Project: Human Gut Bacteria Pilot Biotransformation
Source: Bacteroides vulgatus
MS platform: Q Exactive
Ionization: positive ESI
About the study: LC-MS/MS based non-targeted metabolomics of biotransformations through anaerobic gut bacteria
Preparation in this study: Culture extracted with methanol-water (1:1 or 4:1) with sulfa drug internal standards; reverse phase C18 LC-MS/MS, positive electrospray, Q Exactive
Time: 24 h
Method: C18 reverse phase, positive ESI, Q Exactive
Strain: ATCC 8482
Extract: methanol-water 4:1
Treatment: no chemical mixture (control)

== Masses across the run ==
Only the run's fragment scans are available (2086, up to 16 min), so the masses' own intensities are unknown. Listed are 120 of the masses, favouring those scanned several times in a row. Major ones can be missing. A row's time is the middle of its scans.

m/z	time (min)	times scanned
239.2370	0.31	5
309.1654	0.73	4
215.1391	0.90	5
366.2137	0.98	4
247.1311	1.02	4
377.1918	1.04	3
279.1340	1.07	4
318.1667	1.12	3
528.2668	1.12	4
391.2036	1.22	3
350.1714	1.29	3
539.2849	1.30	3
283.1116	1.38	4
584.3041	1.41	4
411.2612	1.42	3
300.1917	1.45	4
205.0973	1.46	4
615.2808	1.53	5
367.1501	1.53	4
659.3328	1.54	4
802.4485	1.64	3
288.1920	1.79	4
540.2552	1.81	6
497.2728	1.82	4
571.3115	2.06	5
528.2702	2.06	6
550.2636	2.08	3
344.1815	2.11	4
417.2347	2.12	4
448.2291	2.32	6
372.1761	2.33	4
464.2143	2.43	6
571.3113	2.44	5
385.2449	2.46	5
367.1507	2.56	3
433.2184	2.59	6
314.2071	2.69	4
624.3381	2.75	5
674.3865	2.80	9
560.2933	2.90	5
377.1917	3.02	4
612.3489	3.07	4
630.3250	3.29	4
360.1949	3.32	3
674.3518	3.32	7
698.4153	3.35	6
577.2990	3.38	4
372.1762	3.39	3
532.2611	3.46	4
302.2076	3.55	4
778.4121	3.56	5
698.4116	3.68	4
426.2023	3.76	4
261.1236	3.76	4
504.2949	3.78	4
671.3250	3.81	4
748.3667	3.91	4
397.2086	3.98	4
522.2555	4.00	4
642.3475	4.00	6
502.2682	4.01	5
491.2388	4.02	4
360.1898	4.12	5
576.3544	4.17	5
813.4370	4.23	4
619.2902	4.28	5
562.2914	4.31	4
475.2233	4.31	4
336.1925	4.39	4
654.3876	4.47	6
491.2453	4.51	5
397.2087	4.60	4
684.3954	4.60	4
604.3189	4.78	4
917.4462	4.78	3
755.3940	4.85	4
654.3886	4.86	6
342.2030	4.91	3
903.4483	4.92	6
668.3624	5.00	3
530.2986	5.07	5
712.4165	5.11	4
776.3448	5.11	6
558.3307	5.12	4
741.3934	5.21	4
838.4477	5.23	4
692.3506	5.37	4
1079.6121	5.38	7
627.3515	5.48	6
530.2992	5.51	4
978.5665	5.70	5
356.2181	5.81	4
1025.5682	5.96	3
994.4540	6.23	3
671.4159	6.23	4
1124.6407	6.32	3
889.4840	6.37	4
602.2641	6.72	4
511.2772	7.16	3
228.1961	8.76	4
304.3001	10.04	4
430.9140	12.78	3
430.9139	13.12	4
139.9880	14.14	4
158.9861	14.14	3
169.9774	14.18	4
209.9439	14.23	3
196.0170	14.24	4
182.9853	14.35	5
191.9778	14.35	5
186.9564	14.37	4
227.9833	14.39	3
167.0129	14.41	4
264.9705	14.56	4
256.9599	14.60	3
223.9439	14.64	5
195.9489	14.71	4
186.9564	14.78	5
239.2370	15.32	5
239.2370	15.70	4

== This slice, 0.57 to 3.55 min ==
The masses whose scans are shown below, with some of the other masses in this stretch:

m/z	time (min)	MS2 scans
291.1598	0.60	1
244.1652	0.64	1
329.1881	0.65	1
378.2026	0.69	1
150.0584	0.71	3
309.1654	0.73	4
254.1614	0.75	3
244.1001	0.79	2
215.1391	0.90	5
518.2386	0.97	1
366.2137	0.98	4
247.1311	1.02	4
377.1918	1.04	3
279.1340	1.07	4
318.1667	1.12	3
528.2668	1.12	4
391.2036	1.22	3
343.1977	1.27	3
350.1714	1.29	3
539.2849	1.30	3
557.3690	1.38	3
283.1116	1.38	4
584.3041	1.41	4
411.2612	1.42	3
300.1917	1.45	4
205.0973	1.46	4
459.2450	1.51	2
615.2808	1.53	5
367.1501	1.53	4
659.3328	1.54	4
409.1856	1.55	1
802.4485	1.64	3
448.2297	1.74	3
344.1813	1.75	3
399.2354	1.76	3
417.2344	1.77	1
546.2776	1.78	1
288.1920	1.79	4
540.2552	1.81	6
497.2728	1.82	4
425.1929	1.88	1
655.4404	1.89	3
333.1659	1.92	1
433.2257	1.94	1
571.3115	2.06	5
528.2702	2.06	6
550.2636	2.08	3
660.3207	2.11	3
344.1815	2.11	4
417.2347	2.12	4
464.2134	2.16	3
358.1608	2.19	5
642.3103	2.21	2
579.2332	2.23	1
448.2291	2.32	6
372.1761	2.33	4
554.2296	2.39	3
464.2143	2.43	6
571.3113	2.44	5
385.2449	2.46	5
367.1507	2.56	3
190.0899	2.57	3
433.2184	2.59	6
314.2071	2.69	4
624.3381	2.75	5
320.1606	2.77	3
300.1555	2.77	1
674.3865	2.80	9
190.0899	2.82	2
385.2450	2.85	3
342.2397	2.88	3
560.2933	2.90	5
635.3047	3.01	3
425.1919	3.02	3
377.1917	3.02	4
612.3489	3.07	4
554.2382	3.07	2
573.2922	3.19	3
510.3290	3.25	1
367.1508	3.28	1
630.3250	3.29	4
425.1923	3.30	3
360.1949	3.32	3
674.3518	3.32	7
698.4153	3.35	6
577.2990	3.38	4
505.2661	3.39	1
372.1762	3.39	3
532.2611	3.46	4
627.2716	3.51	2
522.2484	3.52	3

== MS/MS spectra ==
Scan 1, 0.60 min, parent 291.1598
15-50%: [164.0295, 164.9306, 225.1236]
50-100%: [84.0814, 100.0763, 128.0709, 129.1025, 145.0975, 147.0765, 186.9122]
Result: Fragments with one fitting formula: 145.0975 C6H13N2O2+, 129.1025 C6H13N2O+, 128.0709 C6H10NO2+, 100.0763 C5H10NO+, 84.0814 C5H10N+. Possible markers: 84.0814 (lysine or pipecolate immonium).

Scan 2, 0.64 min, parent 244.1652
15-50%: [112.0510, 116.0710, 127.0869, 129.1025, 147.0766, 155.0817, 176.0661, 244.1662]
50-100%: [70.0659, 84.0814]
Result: [M+H]+ of C11H21N3O3; a weak lead is Lysylproline, NCCCCC(N)C(=O)N1CCCC1C(=O)O or something close to it. Estimated probability 0.56. Class: Carboxylic acids and derivatives.
Assigned peaks:
m/z 70.0659 C4H8N+
m/z 84.0814 C5H10N+
m/z 112.0510 C4H6N3O+
m/z 116.0710 C5H10NO2+
m/z 127.0869 C6H11N2O+
m/z 129.1025 C6H13N2O+
m/z 147.0766 C5H11N2O3+ (C6H11N lost)
m/z 155.0817 C7H11N2O2+ (C4H11NO lost)
m/z 244.1662 C11H22N3O3+ precursor
Structure candidates for C11H21N3O3 [M+H]+, most likely first:
Lysylproline, NCCCCC(N)C(=O)N1CCCC1C(=O)O, p=0.24
none of these, p=0.76

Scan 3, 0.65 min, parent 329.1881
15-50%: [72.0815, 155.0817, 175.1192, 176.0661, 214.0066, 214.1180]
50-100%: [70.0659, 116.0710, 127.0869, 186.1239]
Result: Fragments with one fitting formula: 155.0817 C7H11N2O2+, 127.0869 C6H11N2O+, 116.0710 C5H10NO2+, 72.0815 C4H10N+, 70.0659 C4H8N+. Possible markers: 70.0659 (proline immonium).

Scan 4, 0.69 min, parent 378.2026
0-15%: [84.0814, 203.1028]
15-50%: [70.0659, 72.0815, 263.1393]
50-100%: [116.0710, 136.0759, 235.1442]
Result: C19H28N3O5+; most likely C19H27N3O5 as [M+H]+. No structure assigned. Estimated probability 0.99. Class: Carboxylic acids and derivatives.
Assigned peaks:
m/z 70.0659 C4H8N+
m/z 72.0815 C4H10N+
m/z 84.0814 C5H10N+
m/z 116.0710 C5H10NO2+
m/z 136.0759 C8H10NO+
m/z 203.1028 C8H15N2O4+
m/z 235.1442 C13H19N2O2+
m/z 263.1393 C14H19N2O3+
Structure candidates for C19H27N3O5 [M+H]+, most likely first:
Val-Tyr-Pro, CC(C)C(N)C(=O)NC(Cc1ccc(O)cc1)C(=O)N1CCCC1C(=O)O, p=0.27
Tyr-Val-Pro, CC(C)C(NC(=O)C(N)Cc1ccc(O)cc1)C(=O)N1CCCC1C(=O)O, p=0.20
none of these, p=0.53

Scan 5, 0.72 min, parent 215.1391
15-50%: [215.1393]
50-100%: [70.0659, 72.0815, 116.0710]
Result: Likely Valylproline, CC(C)C(N)C(=O)N1CCCC1C(=O)O or a close isomer (C10H18N2O3, [M+H]+). Estimated probability 0.76. Class: Carboxylic acids and derivatives.
Assigned peaks:
m/z 70.0659 C4H8N+
m/z 72.0815 C4H10N+
m/z 116.0710 C5H10NO2+ (C5H9NO lost)
m/z 215.1393 C10H19N2O3+ precursor

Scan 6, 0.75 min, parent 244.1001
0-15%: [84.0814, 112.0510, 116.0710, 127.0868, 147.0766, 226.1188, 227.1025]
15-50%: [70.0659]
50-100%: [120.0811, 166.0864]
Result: Tentative formulas, best first: C11H18NO3S+, score 0.68. The first would be C11H17NO3S as [M+H]+. If C11H18NO3S+: assigned product ions: 166.0864 C9H12NO2+, 120.0811 C8H10N+, 116.0710 C5H10NO2+, 84.0814 C5H10N+, 70.0659 C4H8N+.

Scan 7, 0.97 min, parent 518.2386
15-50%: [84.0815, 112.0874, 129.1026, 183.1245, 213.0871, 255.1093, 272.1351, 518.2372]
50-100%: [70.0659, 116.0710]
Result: Fragments with one fitting formula: 129.1026 C6H13N2O+, 116.0710 C5H10NO2+, 84.0815 C5H10N+, 70.0659 C4H8N+. Possible markers: 84.0815 (lysine or pipecolate immonium), 70.0659 (proline immonium).

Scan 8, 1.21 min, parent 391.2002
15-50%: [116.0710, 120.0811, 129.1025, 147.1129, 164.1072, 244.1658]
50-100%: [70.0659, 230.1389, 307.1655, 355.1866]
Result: Fragments with one fitting formula: 164.1072 C10H14NO+, 147.1129 C6H15N2O2+, 129.1025 C6H13N2O+, 120.0811 C8H10N+, 116.0710 C5H10NO2+, 70.0659 C4H8N+. Possible markers: 120.0811 (phenylalanine immonium), 70.0659 (proline immonium).

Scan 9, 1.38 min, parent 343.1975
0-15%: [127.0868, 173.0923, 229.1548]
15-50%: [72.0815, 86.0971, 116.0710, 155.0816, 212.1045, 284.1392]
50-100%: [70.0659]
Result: C15H27N4O5+; most likely C15H26N4O5 as [M+H]+. No structure assigned. Estimated probability 0.97. Class: Carboxylic acids and derivatives.
Assigned peaks:
m/z 70.0659 C4H8N+
m/z 72.0815 C4H10N+
m/z 86.0971 C5H12N+
m/z 116.0710 C5H10NO2+
m/z 127.0868 C6H11N2O+
m/z 155.0816 C7H11N2O2+
m/z 173.0923 C7H13N2O3+
m/z 212.1045 C11H16O4+•
m/z 229.1548 C11H21N2O3+
Structure candidates for C15H26N4O5 [M+H]+, most likely first:
Asn-Ile-Pro, CCC(C)C(NC(=O)C(N)CC(N)=O)C(=O)N1CCCC1C(=O)O, p=0.12
Asn-Leu-Pro, CC(C)CC(NC(=O)C(N)CC(N)=O)C(=O)N1CCCC1C(=O)O, p=0.05
none of these, p=0.83

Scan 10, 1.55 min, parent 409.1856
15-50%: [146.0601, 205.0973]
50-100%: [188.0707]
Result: Composition C22H25N4O4+; not identified further. Estimated probability 0.99. Class: Indoles and derivatives.
Assigned peaks:
m/z 146.0601 C9H8NO+
m/z 188.0707 C11H10NO2+
m/z 205.0973 C11H13N2O2+

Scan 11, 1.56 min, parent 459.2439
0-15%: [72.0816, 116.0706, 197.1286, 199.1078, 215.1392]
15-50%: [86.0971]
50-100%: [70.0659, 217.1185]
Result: Composition C20H35N4O8+; not identified further. Estimated probability 0.99. Class: Polypeptides.
Assigned peaks:
m/z 70.0659 C4H8N+
m/z 72.0816 C4H10N+
m/z 86.0971 C5H12N+
m/z 116.0706 C5H10NO2+
m/z 197.1286 C10H17N2O2+
m/z 199.1078 C9H15N2O3+
m/z 215.1392 C10H19N2O3+
m/z 217.1185 C9H17N2O4+

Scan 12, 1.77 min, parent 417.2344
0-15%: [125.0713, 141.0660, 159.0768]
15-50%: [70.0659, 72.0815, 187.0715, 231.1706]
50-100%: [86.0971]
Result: C18H33N4O7+; most likely C18H32N4O7 as [M+H]+. No structure assigned. Estimated probability 0.98.
Assigned peaks:
m/z 70.0659 C4H8N+
m/z 72.0815 C4H10N+
m/z 86.0971 C5H12N+
m/z 125.0713 C6H9N2O+
m/z 141.0660 C6H9N2O2+
m/z 159.0768 C6H11N2O3+
m/z 187.0715 C7H11N2O4+
m/z 231.1706 C11H23N2O3+

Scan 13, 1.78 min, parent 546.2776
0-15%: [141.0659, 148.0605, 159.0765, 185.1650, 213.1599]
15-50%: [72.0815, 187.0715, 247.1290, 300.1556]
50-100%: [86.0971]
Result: C23H40N5O10+; most likely C23H39N5O10 as [M+H]+. No structure assigned. Estimated probability 0.98. Class: Carboxylic acids and derivatives.
Assigned peaks:
m/z 72.0815 C4H10N+
m/z 86.0971 C5H12N+
m/z 141.0659 C6H9N2O2+
m/z 148.0605 C5H10NO4+
m/z 159.0765 C6H11N2O3+
m/z 185.1650 C10H21N2O+
m/z 187.0715 C7H11N2O4+
m/z 213.1599 C11H21N2O2+
m/z 247.1290 C10H19N2O5+
m/z 300.1556 C13H22N3O5+
Structure candidates for C23H39N5O10 [M+H]+, most likely first:
CCC(C)C(NC(=O)C(CCC(=O)O)NC(=O)CN)C(=O)NC(C(=O)NC(CCC(=O)O)C(=O)O)C(C)C (in silico), p=0.13
none of these, p=0.87

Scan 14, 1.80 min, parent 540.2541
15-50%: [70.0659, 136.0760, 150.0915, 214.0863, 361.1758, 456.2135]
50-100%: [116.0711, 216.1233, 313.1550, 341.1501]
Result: C25H38N3O10+; most likely C25H37N3O10 as [M+H]+. No structure assigned. Estimated probability 0.90. Class: Carboxylic acids and derivatives.
Assigned peaks:
m/z 70.0659 C4H8N+
m/z 116.0711 C5H10NO2+
m/z 136.0760 C8H10NO+
m/z 150.0915 C9H12NO+
m/z 214.0863 C13H12NO2+
m/z 216.1233 C10H18NO4+
m/z 313.1550 C18H21N2O3+
m/z 361.1758 C19H25N2O5+
m/z 456.2135 C24H30N3O6+
Structure candidates for C25H37N3O10 [M+H]+, most likely first:
CC(C)C(NCC(=O)C(O)C(O)C(O)CO)C(=O)NC(Cc1ccc(O)cc1)C(=O)N1CCCC1C(=O)O (in silico), p=0.11
CC(C)C(NC(=O)C(Cc1ccc(O)cc1)NCC(=O)C(O)C(O)C(O)CO)C(=O)N1CCCC1C(=O)O (in silico), p=0.06
none of these, p=0.83

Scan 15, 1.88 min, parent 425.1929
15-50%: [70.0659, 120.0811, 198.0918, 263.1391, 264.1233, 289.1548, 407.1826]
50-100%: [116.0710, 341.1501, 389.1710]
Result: C20H29N2O8+; most likely C20H28N2O8 as [M+H]+. No structure assigned. Estimated probability 0.96. Class: Carboxylic acids and derivatives.
Assigned peaks:
m/z 70.0659 C4H8N+
m/z 116.0710 C5H10NO2+
m/z 120.0811 C8H10N+
m/z 198.0918 C13H12NO+
m/z 263.1391 C14H19N2O3+
m/z 264.1233 C14H18NO4+
m/z 289.1548 C16H21N2O3+
m/z 341.1501 C19H21N2O4+
m/z 389.1710 C20H25N2O6+ (2 H2O lost)
m/z 407.1826 C20H27N2O7+ (H2O lost)
Structure candidates for C20H28N2O8 [M+H]+, most likely first:
O=C(CNC(Cc1ccccc1)C(=O)N1CCCC1C(=O)O)C(O)C(O)C(O)CO (in silico), p=0.13
O=C(O)C1CCCN1C(=O)C(Cc1ccccc1)NCC1(O)OC(CO)C(O)C1O (in silico), p=0.04
none of these, p=0.83

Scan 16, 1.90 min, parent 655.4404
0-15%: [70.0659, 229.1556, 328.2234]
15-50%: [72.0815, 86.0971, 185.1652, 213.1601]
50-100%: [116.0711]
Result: Composition C32H59N6O8+; not identified further. Estimated probability 1.00. Class: Carboxylic acids and derivatives.
Assigned peaks:
m/z 70.0659 C4H8N+
m/z 72.0815 C4H10N+
m/z 86.0971 C5H12N+
m/z 116.0711 C5H10NO2+
m/z 185.1652 C10H21N2O+
m/z 213.1601 C11H21N2O2+
m/z 229.1556 C11H21N2O3+
m/z 328.2234 C16H30N3O4+
Structure candidates for C16H29N3O4 [2M+H]+, most likely first:
Val-Ile-Pro, CCC(C)C(NC(=O)C(N)C(C)C)C(=O)N1CCCC1C(=O)O, p=0.10
Val-Leu-Pro, CC(C)CC(NC(=O)C(N)C(C)C)C(=O)N1CCCC1C(=O)O, p=0.04
none of these, p=0.86

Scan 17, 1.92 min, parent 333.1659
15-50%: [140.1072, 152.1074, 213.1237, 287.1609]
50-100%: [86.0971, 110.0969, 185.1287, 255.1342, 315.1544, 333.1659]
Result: Best formula C14H24N2O7 as [M+H]+; not identified further.
Assigned peaks:
m/z 86.0971 C5H12N+
m/z 110.0969 C7H12N+
m/z 140.1072 C8H14NO+
m/z 152.1074 C9H14NO+
m/z 185.1287 C9H17N2O2+
m/z 213.1237 C10H17N2O3+
m/z 255.1342 C12H19N2O4+ (C2H6O3 lost)
m/z 287.1609 C13H23N2O5+ (CH2O2 lost)
m/z 315.1544 C14H23N2O6+ (H2O lost)
m/z 333.1659 C14H25N2O7+ precursor

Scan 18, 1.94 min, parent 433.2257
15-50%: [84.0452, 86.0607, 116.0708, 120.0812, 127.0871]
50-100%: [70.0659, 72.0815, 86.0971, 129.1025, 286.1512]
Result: Fragments with one fitting formula: 129.1025 C6H13N2O+, 127.0871 C6H11N2O+, 120.0812 C8H10N+, 116.0708 C5H10NO2+, 86.0971 C5H12N+, 86.0607 C4H8NO+, 84.0452 C4H6NO+, 72.0815 C4H10N+, 70.0659 C4H8N+. Possible markers: 120.0812 (phenylalanine immonium), 86.0971 (leucine or isoleucine immonium), 84.0452 (glutamate or glutamine fragment).

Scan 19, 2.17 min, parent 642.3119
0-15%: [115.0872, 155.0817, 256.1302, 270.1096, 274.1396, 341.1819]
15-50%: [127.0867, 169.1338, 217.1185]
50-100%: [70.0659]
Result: C27H44N7O11+; most likely C27H43N7O11 as [M+H]+. No structure assigned. Estimated probability 0.97. Class: Polypeptides.
Assigned peaks:
m/z 70.0659 C4H8N+
m/z 115.0872 C5H11N2O+
m/z 127.0867 C6H11N2O+
m/z 155.0817 C7H11N2O2+
m/z 169.1338 C9H17N2O+
m/z 217.1185 C9H17N2O4+
m/z 274.1396 C11H20N3O5+
Structure candidates for C27H43N7O11 [M+H]+, most likely first:
CC(C)C(NC(=O)C1CCCN1C(=O)CNC(=O)C(N)CC(=O)O)C(=O)NCC(=O)N1CCCC1C(=O)NC(C(=O)O)C(C)O (in silico), p=0.17
none of these, p=0.83

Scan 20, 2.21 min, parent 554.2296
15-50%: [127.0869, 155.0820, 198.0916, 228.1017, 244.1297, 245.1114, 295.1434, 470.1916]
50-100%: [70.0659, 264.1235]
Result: Fragments with one fitting formula: 155.0820 C7H11N2O2+, 127.0869 C6H11N2O+, 70.0659 C4H8N+. Possible markers: 70.0659 (proline immonium).

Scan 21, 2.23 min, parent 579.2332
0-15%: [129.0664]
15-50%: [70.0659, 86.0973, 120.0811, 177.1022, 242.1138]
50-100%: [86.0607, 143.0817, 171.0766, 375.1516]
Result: Fragments with one fitting formula: 171.0766 C7H11N2O3+, 143.0817 C6H11N2O2+, 129.0664 C5H9N2O2+, 120.0811 C8H10N+, 86.0973 C5H12N+, 86.0607 C4H8NO+, 70.0659 C4H8N+. Possible markers: 120.0811 (phenylalanine immonium), 86.0973 (leucine or isoleucine immonium), 70.0659 (proline immonium).

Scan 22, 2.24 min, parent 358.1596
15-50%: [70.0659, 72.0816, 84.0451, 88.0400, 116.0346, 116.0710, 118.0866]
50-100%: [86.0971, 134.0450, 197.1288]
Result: Composition C15H24N3O7+; not identified further. Estimated probability 0.99.
Assigned peaks:
m/z 70.0659 C4H8N+
m/z 72.0816 C4H10N+
m/z 84.0451 C4H6NO+
m/z 86.0971 C5H12N+
m/z 88.0400 C3H6NO2+
m/z 116.0346 C4H6NO3+
m/z 116.0710 C5H10NO2+
m/z 118.0866 C5H12NO2+
m/z 134.0450 C4H8NO4+
m/z 197.1288 C10H17N2O2+

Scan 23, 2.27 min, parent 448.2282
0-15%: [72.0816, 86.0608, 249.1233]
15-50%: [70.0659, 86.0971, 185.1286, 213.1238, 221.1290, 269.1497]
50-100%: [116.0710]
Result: C19H34N3O9+; most likely C19H33N3O9 as [M+H]+. No structure assigned. Estimated probability 0.97. Class: Carboxylic acids and derivatives.
Assigned peaks:
m/z 70.0659 C4H8N+
m/z 72.0816 C4H10N+
m/z 86.0608 C4H8NO+
m/z 86.0971 C5H12N+
m/z 116.0710 C5H10NO2+
m/z 185.1286 C9H17N2O2+
m/z 213.1238 C10H17N2O3+
m/z 221.1290 C12H17N2O2+
m/z 269.1497 C13H21N2O4+

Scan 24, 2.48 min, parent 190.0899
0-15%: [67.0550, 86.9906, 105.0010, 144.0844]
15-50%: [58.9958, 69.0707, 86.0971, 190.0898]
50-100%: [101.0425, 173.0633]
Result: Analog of S-allyl-L-cysteine (C=CCSCC(N)C(=O)O); mass difference +28.0313, +C2H4. Ion C8H16NO2S+, neutral C8H15NO2S. The link is tentative.
Assigned peaks:
m/z 58.9958 C2H3S+
m/z 69.0707 C5H9+
m/z 86.9906 C3H3OS+
m/z 101.0425 C5H9S+ (C3H7NO2 lost)
m/z 144.0844 C7H14NS+ (CH2O2 lost)
m/z 173.0633 C8H13O2S+ (NH3 lost)
m/z 190.0898 C8H16NO2S+ precursor

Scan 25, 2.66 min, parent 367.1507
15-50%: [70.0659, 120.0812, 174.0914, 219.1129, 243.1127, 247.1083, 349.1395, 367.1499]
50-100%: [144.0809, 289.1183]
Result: C17H23N2O7+; most likely C17H22N2O7 as [M+H]+. No structure assigned. Estimated probability 0.94.
Assigned peaks:
m/z 70.0659 C4H8N+
m/z 120.0812 C8H10N+
m/z 144.0809 C10H10N+
m/z 174.0914 C11H12NO+
m/z 219.1129 C12H15N2O2+
m/z 243.1127 C14H15N2O2+
m/z 247.1083 C13H15N2O3+
m/z 289.1183 C15H17N2O4+ (C2H6O3 lost)
m/z 349.1395 C17H21N2O6+ (H2O lost)
m/z 367.1499 C17H23N2O7+ precursor

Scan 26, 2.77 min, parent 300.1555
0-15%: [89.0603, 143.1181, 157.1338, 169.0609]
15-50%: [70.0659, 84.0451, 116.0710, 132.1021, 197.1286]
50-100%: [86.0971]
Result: Composition C13H22N3O5+; not identified further. Estimated probability 1.00.
Assigned peaks:
m/z 70.0659 C4H8N+
m/z 84.0451 C4H6NO+
m/z 86.0971 C5H12N+
m/z 89.0603 C4H9O2+
m/z 116.0710 C5H10NO2+
m/z 132.1021 C6H14NO2+
m/z 143.1181 C7H15N2O+
m/z 157.1338 C8H17N2O+
m/z 169.0609 C7H9N2O3+
m/z 197.1286 C10H17N2O2+

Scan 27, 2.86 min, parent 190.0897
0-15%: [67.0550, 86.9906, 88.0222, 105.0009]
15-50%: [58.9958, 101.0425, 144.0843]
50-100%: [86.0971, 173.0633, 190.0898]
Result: Tentatively 2-(2-methylpropyl)-1,3-thiazolidine-4-carboxylic acid, CC(C)CC1NC(C(=O)O)CS1 (C8H15NO2S, [M+H]+). Estimated probability 0.66. Class: Carboxylic acids and derivatives.
Assigned peaks:
m/z 58.9958 C2H3S+
m/z 67.0550 C5H7+
m/z 86.0971 C5H12N+
m/z 86.9906 C3H3OS+
m/z 88.0222 C3H6NS+
m/z 101.0425 C5H9S+ (C3H7NO2 lost)
m/z 105.0009 C3H5O2S+ (C5H11N lost)
m/z 144.0843 C7H14NS+ (CH2O2 lost)
m/z 173.0633 C8H13O2S+ (NH3 lost)
m/z 190.0898 C8H16NO2S+ precursor
Structure candidates for C8H15NO2S [M+H]+, most likely first:
2-(2-methylpropyl)-1,3-thiazolidine-4-carboxylic acid, CC(C)CC1NC(C(=O)O)CS1, p=0.66
2-butan-2-yl-1,3-thiazolidine-4-carboxylic acid, CCC(C)C1NC(C(=O)O)CS1, p=0.05
none of these, p=0.29

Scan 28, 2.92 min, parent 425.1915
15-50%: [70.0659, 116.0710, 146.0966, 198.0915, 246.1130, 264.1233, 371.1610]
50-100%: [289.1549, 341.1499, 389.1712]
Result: Tentative composition C20H29N2O8+. Estimated probability 0.68.
Assigned peaks:
m/z 70.0659 C4H8N+
m/z 116.0710 C5H10NO2+
m/z 146.0966 C10H12N+
m/z 198.0915 C13H12NO+
m/z 246.1130 C14H16NO3+
m/z 264.1233 C14H18NO4+
m/z 289.1549 C16H21N2O3+
m/z 341.1499 C19H21N2O4+
m/z 371.1610 C20H23N2O5+ (3 H2O lost)
m/z 389.1712 C20H25N2O6+ (2 H2O lost)

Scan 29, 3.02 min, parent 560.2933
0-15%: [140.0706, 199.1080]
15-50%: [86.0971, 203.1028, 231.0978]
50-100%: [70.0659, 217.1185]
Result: C24H42N5O10+; most likely C24H41N5O10 as [M+H]+. No structure assigned. Estimated probability 0.99. Class: Polypeptides.
Assigned peaks:
m/z 70.0659 C4H8N+
m/z 86.0971 C5H12N+
m/z 140.0706 C7H10NO2+
m/z 199.1080 C9H15N2O3+
m/z 203.1028 C8H15N2O4+
m/z 217.1185 C9H17N2O4+
m/z 231.0978 C9H15N2O5+
Structure candidates for C24H41N5O10 [M+H]+, most likely first:
CCC(C)C(NC(=O)C(CCC(=O)O)NC(=O)C(N)C(C)O)C(=O)N1CCCC1C(=O)NC(C(=O)O)C(C)O (in silico), p=0.20
none of these, p=0.80

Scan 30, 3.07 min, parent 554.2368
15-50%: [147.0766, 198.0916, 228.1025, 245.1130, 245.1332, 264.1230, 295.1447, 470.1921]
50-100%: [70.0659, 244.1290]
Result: Fragments with one fitting formula: 147.0766 C5H11N2O3+, 70.0659 C4H8N+. Possible markers: 70.0659 (proline immonium).

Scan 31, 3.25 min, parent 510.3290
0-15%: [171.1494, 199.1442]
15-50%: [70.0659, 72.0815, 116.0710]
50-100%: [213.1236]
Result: Likely CC(C)C(N)C(=O)NC(C(=O)NC(C(=O)N1CCCC1C(=O)N1CCCC1C(=O)O)C(C)C)C(C)C or a close isomer (C25H43N5O6, [M+H]+). Estimated probability 0.79. Class: Polypeptides.
Assigned peaks:
m/z 70.0659 C4H8N+
m/z 72.0815 C4H10N+
m/z 116.0710 C5H10NO2+
m/z 171.1494 C9H19N2O+
m/z 199.1442 C10H19N2O2+
m/z 213.1236 C10H17N2O3+

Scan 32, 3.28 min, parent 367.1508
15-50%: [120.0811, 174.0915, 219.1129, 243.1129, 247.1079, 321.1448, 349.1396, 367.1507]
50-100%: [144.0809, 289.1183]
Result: C17H23N2O7+; most likely C17H22N2O7 as [M+H]+. No structure assigned. Estimated probability 0.94.
Assigned peaks:
m/z 120.0811 C8H10N+
m/z 144.0809 C10H10N+
m/z 174.0915 C11H12NO+
m/z 219.1129 C12H15N2O2+
m/z 243.1129 C14H15N2O2+
m/z 247.1079 C13H15N2O3+
m/z 289.1183 C15H17N2O4+ (C2H6O3 lost)
m/z 321.1448 C16H21N2O5+ (CH2O2 lost)
m/z 349.1396 C17H21N2O6+ (H2O lost)
m/z 367.1507 C17H23N2O7+ precursor

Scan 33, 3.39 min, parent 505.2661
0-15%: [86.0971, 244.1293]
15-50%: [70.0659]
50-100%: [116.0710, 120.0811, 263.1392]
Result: Composition C25H37N4O7+; not identified further. Estimated probability 1.00.
Assigned peaks:
m/z 70.0659 C4H8N+
m/z 86.0971 C5H12N+
m/z 116.0710 C5H10NO2+
m/z 120.0811 C8H10N+
m/z 244.1293 C10H18N3O4+
m/z 263.1392 C14H19N2O3+

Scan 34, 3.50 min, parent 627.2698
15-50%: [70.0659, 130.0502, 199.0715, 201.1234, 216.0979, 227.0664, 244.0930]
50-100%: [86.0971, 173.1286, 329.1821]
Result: Fragments with one fitting formula: 130.0502 C5H8NO3+, 86.0971 C5H12N+, 70.0659 C4H8N+. Possible markers: 86.0971 (leucine or isoleucine immonium), 70.0659 (proline immonium).

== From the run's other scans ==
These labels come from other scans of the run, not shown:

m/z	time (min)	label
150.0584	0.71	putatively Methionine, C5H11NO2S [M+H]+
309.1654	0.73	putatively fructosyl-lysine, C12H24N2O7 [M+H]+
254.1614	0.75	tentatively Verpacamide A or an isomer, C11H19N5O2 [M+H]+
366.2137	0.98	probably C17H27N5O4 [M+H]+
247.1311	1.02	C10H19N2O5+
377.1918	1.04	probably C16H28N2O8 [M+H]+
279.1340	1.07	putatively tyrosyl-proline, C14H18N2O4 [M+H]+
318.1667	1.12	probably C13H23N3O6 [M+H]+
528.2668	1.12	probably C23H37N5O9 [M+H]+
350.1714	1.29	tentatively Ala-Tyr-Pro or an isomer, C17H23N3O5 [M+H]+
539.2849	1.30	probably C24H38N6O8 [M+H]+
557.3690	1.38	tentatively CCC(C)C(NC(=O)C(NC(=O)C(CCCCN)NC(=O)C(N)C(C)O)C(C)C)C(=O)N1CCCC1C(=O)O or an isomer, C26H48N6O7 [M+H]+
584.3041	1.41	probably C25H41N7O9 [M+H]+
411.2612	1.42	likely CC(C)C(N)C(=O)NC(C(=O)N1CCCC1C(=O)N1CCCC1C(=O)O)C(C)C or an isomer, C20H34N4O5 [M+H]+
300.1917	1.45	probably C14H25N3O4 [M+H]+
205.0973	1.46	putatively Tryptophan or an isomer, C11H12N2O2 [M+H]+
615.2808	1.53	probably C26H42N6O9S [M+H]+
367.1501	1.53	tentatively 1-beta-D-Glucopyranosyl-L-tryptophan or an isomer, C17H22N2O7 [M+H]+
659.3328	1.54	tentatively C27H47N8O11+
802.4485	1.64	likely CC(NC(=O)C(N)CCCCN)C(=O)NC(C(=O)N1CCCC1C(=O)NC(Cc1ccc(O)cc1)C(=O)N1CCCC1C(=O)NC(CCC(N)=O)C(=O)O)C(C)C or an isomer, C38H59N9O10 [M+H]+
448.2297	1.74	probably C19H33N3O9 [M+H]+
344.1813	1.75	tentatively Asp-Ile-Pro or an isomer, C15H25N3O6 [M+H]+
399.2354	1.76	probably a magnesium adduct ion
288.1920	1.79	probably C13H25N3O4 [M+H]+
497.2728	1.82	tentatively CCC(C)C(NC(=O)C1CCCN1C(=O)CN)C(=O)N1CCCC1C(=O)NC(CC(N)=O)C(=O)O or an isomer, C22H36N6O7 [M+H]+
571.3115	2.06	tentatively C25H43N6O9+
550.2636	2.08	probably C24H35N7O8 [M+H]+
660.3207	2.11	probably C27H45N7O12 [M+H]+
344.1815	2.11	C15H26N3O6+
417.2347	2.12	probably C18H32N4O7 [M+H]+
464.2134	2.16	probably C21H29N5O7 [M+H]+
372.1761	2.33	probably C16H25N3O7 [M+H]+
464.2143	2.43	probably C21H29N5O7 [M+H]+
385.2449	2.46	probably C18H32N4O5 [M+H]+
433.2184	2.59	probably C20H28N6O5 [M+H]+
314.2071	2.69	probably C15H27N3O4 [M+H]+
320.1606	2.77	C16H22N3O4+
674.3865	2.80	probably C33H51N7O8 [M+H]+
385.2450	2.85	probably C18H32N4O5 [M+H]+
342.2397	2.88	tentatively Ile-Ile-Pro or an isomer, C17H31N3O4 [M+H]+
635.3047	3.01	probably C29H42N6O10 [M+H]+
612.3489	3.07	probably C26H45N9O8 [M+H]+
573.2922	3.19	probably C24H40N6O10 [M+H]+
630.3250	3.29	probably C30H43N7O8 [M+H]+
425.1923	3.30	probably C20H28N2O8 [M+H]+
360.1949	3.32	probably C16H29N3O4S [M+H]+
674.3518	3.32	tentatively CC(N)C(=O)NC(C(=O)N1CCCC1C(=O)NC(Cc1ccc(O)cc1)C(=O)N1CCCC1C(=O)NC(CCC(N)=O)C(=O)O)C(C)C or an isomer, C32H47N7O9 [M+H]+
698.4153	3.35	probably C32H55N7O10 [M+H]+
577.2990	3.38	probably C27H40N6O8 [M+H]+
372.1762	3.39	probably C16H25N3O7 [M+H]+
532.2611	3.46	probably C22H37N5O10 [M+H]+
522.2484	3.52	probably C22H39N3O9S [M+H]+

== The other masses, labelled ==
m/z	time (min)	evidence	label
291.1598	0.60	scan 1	no label
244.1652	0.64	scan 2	tentatively Lysylproline or an isomer, C11H21N3O3 [M+H]+
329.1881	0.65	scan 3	no label
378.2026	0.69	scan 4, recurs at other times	probably C19H27N3O5 [M+H]+ (perhaps background, or a peak's tail)
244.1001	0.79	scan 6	no label
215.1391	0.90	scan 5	likely Valylproline or an isomer, C10H18N2O3 [M+H]+
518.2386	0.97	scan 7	no label
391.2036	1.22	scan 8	no label
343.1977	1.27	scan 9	probably C15H26N4O5 [M+H]+
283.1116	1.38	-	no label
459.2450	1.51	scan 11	C20H35N4O8+
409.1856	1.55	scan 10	C22H25N4O4+
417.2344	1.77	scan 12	probably C18H32N4O7 [M+H]+
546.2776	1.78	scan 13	probably C23H39N5O10 [M+H]+
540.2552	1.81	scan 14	probably C25H37N3O10 [M+H]+
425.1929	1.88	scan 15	probably C20H28N2O8 [M+H]+
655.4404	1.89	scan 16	C32H59N6O8+
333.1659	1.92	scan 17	probably C14H24N2O7 [M+H]+
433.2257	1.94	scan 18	no label
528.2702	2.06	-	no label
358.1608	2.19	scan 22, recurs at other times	C15H24N3O7+ (perhaps background, or a peak's tail)
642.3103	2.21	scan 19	probably C27H43N7O11 [M+H]+
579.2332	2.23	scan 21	no label
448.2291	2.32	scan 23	probably C19H33N3O9 [M+H]+
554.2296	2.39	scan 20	no label
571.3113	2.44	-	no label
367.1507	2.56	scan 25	probably C17H22N2O7 [M+H]+
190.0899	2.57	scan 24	C8H16NO2S+
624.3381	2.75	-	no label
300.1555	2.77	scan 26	C13H22N3O5+
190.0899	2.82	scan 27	tentatively 2-(2-methylpropyl)-1,3-thiazolidine-4-carboxylic acid, C8H15NO2S [M+H]+
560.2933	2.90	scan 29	probably C24H41N5O10 [M+H]+
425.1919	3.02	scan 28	tentatively C20H29N2O8+
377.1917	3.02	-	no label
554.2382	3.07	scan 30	no label
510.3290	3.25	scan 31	likely CC(C)C(N)C(=O)NC(C(=O)NC(C(=O)N1CCCC1C(=O)N1CCCC1C(=O)O)C(C)C)C(C)C or an isomer, C25H43N5O6 [M+H]+
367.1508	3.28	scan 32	probably C17H22N2O7 [M+H]+
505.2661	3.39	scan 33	C25H37N4O7+
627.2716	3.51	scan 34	no label